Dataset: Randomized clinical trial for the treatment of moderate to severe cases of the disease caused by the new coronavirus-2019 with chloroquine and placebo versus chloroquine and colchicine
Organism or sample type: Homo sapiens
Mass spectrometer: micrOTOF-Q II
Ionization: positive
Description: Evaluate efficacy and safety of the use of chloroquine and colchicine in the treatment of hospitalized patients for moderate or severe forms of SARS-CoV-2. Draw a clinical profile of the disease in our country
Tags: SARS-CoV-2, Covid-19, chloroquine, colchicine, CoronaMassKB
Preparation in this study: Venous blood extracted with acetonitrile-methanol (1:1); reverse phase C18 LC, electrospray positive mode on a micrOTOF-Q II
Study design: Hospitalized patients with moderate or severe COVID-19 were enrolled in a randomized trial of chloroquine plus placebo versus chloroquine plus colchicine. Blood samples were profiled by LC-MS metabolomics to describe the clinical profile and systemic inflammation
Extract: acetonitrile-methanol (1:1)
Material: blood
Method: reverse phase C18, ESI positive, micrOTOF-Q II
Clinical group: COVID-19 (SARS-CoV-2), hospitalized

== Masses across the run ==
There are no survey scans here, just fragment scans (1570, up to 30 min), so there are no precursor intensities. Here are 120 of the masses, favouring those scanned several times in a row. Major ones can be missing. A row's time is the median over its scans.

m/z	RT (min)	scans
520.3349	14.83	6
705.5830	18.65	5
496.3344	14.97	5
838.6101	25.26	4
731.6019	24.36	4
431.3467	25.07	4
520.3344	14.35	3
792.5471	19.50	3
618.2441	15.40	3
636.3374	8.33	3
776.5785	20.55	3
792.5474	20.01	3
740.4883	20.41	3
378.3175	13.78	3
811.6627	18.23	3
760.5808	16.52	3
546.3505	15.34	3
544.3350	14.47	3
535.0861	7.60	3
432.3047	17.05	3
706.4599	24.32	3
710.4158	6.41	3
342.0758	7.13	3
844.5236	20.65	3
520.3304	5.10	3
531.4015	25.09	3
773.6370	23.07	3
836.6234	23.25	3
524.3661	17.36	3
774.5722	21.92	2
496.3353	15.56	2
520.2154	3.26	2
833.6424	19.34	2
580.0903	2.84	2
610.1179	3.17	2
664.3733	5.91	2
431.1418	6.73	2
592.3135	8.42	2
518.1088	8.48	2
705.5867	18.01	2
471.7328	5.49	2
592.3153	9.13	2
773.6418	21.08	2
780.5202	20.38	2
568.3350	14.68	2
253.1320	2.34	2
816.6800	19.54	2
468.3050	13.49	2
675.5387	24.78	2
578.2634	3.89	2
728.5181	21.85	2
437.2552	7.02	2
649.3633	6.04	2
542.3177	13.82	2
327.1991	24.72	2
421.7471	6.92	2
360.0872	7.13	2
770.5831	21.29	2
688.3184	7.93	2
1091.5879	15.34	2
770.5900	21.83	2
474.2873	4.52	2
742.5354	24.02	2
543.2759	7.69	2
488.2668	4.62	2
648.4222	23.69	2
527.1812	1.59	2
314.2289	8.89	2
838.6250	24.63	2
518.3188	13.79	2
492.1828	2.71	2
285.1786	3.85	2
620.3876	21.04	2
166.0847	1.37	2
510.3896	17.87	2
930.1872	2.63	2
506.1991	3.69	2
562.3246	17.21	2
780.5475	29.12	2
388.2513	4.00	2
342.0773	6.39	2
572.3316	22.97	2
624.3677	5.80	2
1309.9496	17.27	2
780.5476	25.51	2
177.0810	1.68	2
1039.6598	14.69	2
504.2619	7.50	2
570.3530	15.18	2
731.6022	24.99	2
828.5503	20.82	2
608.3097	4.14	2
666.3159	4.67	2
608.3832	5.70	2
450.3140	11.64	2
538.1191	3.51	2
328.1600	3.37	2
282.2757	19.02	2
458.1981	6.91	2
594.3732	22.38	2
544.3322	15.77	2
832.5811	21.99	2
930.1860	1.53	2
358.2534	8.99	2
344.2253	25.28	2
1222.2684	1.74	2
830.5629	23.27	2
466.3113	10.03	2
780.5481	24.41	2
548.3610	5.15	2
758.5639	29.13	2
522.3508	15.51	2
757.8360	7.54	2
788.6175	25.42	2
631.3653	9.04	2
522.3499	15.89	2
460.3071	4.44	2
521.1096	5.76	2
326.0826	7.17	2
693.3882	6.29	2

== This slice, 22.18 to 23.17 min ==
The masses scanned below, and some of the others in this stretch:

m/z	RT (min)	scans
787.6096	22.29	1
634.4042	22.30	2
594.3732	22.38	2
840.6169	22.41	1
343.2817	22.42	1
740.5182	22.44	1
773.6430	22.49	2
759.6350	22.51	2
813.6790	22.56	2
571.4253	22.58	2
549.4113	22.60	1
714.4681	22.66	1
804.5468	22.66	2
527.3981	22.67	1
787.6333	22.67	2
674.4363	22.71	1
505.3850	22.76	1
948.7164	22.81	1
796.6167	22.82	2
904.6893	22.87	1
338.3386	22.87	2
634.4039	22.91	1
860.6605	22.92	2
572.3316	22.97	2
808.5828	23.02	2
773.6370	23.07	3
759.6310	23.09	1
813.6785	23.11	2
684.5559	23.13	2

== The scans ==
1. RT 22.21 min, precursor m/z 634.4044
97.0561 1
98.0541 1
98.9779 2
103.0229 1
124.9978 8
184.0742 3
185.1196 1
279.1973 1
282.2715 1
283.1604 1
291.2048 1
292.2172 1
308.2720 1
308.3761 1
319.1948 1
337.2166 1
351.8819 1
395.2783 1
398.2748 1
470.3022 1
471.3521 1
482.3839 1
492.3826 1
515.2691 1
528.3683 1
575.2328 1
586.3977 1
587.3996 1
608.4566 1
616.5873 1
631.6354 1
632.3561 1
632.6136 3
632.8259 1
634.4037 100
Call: Tentatively the lipid PS 26:0 (C32H62NO10P, [M+H-H2O]+). Estimated probability 0.57.
Peak formulas, by exact mass:
124.9978 C2H6O4P+
291.2048 C15H32O3P+
337.2166 C23H29O2+
395.2783 C23H39O5+
470.3022 C25H45NO5P+
482.3839 C28H52NO5+
492.3826 C26H55NO5P+
634.4037 C32H61NO9P+ (precursor)

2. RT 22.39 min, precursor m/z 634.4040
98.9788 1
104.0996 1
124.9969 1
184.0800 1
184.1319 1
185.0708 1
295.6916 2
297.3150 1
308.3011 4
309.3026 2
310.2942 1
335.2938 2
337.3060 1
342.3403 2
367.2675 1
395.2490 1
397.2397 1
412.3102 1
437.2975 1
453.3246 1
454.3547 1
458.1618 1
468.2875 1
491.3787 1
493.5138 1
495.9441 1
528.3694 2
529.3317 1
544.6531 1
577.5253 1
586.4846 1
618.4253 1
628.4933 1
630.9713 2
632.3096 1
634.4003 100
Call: Best ion formula, uncertain: C32H61NO9P+. This scan alone may not settle the call.

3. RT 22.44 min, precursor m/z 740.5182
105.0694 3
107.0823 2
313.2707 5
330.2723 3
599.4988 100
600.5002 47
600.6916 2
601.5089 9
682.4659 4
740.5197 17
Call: Level 3: PE 36:4 | C41H74NO8P | [M+H]+.
Peak formulas, by exact mass:
313.2707 C19H37O3+
599.4988 C39H67O4+
740.5197 C41H75NO8P+ (precursor)

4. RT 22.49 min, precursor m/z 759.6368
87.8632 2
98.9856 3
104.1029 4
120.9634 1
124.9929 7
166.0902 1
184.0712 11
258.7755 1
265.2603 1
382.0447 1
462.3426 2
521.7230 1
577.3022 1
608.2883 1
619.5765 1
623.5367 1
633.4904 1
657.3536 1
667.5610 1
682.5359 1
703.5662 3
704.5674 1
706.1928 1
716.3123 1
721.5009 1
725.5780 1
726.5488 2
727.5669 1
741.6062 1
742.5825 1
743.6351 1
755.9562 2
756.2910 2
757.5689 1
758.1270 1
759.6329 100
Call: SM 38:1;O2, C43H87N2O6P, [M+H]+; sphingomyelin by its class-specific fragments.
Peak formulas, by exact mass:
184.0712 C5H15NO4P+
265.2603 C17H33N2+
633.4904 C34H70N2O6P+
703.5662 C39H80N2O6P+ (loss of C4H8)
759.6329 C43H88N2O6P+ (precursor)

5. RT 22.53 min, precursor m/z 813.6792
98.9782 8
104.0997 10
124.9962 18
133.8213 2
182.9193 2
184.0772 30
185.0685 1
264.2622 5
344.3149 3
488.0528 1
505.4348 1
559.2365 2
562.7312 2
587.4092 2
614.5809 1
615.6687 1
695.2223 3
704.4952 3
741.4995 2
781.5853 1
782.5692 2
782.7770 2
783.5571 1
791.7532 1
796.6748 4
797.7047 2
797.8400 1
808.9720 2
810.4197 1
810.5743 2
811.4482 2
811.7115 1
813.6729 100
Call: Probably SM 42:2;O2, C47H93N2O6P, as [M+H]+. Estimated probability 0.74.
Peak formulas, by exact mass:
124.9962 C4HN2O3+
344.3149 C20H42NO3+
614.5809 C41H76NO2+
813.6729 C47H94N2O6P+ (precursor)

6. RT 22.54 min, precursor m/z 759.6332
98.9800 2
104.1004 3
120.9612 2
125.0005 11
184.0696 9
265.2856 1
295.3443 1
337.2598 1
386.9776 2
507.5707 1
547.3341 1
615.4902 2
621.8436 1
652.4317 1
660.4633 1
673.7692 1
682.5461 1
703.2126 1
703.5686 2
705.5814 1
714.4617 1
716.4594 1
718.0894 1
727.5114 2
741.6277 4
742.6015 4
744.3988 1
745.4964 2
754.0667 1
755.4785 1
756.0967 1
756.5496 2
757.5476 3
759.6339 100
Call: Ion C43H88N2O6P+, likely [M+H]+ of C43H87N2O6P; structure open.

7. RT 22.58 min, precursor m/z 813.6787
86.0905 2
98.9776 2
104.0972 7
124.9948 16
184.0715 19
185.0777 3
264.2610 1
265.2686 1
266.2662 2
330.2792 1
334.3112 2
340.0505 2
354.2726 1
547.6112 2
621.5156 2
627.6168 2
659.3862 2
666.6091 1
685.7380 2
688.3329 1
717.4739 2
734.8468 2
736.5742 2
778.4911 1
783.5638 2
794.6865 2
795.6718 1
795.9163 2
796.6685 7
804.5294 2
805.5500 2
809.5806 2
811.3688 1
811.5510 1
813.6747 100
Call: Level 3: SM 42:2;O2 | C47H93N2O6P | [M+H]+.
Peak formulas, by exact mass:
184.0715 C5H15NO4P+
330.2792 C22H36NO+
334.3112 C22H40NO+
354.2726 C17H41NO4P+
547.6112 C39H79+
795.6718 C47H92N2O5P+ (loss of H2O)
813.6747 C47H94N2O6P+ (precursor)

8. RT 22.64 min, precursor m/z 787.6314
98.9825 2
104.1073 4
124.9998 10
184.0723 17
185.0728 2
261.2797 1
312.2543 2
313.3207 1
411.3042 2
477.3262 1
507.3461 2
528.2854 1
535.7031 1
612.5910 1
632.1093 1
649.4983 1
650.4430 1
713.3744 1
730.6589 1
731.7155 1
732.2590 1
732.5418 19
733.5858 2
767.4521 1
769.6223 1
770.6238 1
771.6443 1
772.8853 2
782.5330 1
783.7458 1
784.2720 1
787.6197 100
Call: Best ion formula, uncertain: C44H88N2O7P+. Estimated probability 0.65.
Peak formulas, by exact mass:
98.9825 H4O4P+
104.1073 C5H14NO+
124.9998 C2H6O4P+
184.0723 C5H15NO4P+
312.2543 C18H34NO3+
313.3207 C19H41N2O+
507.3461 C26H52O7P+
612.5910 C38H78NO4+
733.5858 C40H82N2O7P+ (loss of C4H6)
769.6223 C44H86N2O6P+ (loss of H2O)

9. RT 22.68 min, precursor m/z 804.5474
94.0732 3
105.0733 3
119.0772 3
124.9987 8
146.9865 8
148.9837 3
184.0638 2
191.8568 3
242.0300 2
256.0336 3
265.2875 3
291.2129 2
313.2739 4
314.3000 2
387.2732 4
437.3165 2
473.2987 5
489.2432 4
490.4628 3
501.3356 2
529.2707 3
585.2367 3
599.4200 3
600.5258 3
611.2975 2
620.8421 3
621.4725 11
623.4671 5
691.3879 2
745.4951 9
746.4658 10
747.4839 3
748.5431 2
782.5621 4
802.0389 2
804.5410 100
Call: Best ion formula, uncertain: C44H80NNaO8P+. This scan alone may not settle the call. Estimated probability 0.69.
Peak formulas, by exact mass:
265.2875 C19H37+
291.2129 C15H31O5+
313.2739 C19H37O3+
746.4658 C40H70NNaO8P+ (loss of C4H10)
747.4839 C41H73NaO8P+ (loss of C3H7N)
804.5410 C44H80NNaO8P+ (precursor)

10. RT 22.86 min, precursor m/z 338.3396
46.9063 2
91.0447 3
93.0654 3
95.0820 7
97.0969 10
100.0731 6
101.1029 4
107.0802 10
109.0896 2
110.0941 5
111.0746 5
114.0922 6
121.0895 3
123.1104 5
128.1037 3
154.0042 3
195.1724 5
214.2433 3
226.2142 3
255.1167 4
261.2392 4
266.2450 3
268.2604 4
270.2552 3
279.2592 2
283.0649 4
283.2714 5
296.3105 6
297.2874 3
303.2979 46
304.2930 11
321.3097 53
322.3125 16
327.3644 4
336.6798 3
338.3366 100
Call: Fragments with one fitting formula: 114.0922 C6H12NO+, 107.0802 C3H11N2O2+. No formula scored well. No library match.

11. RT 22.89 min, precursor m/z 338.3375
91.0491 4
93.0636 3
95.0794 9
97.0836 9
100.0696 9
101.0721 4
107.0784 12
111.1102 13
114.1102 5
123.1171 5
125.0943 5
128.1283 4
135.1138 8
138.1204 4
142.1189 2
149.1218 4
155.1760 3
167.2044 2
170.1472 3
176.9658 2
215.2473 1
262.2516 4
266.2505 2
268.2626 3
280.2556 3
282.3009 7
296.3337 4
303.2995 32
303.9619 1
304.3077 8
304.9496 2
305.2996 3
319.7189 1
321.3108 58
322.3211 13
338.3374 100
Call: The ion is C22H44NO+. This scan alone may not settle the call.

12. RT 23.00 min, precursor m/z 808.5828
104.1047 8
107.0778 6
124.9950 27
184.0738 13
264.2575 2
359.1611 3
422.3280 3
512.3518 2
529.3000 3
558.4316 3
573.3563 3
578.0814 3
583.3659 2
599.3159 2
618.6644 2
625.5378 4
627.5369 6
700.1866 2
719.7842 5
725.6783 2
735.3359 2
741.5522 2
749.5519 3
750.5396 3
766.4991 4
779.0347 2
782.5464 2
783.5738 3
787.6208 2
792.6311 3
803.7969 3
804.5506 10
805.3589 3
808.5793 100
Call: Best ion formula, uncertain: C46H83NO8P+.

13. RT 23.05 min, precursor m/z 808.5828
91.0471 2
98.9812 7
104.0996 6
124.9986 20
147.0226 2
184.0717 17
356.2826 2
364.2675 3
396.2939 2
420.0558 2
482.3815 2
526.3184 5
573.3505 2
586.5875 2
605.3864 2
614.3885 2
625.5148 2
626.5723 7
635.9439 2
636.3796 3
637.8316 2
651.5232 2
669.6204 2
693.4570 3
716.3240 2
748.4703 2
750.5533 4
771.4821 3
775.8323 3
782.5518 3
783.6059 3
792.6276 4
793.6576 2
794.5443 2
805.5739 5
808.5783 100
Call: [M+H]+ of PC 38:5, C46H82NO8P (rule-based lipid annotation).
Peak formulas, by exact mass:
124.9986 C2H6O4P+
184.0717 C5H15NO4P+
482.3815 C28H52NO5+
573.3505 C30H54O8P+
586.5875 C40H76NO+
669.6204 C45H81O3+
808.5783 C46H83NO8P+ (precursor)

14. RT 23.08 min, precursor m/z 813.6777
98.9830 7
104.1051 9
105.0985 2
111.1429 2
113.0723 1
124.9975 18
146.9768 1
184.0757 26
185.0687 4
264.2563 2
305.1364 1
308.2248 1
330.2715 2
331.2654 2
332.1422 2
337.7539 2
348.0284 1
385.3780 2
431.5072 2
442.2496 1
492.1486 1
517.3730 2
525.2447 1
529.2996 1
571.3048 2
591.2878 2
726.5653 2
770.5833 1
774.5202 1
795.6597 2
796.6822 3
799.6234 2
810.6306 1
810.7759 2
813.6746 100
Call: Ion C47H94N2O6P+, likely [M+H]+ of C47H93N2O6P; structure open. Estimated probability 0.82. Likely class: Sphingolipids.
Peak formulas, by exact mass:
98.9830 H4O4P+
104.1051 C5H14NO+
124.9975 C4HN2O3+
184.0757 C12H10NO+
331.2654 C22H35O2+
517.3730 C27H54N2O5P+
813.6746 C47H94N2O6P+ (precursor)

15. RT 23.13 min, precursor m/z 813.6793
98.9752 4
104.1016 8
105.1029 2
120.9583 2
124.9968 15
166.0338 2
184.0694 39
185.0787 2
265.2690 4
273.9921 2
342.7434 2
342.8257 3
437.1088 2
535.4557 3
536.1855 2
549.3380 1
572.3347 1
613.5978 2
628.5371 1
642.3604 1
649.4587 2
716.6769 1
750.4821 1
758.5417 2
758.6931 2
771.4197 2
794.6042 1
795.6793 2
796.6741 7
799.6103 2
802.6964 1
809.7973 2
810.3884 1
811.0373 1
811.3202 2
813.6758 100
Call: The ion is C47H94N2O6P+.

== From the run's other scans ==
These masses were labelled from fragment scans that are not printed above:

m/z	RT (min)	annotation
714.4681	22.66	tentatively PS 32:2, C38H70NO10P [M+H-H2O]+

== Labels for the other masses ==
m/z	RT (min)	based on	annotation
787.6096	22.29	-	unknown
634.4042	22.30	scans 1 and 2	tentatively PS 26:0, C32H62NO10P [M+H-H2O]+
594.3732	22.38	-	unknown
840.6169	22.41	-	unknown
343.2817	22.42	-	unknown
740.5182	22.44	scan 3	PE 36:4, C41H74NO8P [M+H]+
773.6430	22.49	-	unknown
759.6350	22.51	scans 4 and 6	SM 38:1;O2, C43H87N2O6P [M+H]+
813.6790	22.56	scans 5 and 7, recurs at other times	likely SM 42:2;O2, C47H93N2O6P [M+H]+ (perhaps background, or a peak's tail)
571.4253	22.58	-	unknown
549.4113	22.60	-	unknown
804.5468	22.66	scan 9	tentatively C44H80NNaO8P+
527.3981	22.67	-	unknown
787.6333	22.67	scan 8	tentatively C44H88N2O7P+
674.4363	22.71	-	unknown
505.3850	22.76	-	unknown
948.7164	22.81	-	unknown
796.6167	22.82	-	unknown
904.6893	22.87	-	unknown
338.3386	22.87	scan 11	probably C22H44NO+
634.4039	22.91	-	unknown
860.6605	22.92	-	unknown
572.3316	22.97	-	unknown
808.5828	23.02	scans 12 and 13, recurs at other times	PC 38:5, C46H82NO8P [M+H]+ (perhaps background, or a peak's tail)
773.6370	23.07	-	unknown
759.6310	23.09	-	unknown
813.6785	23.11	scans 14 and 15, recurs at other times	probably C47H93N2O6P [M+H]+ (perhaps background, or a peak's tail)
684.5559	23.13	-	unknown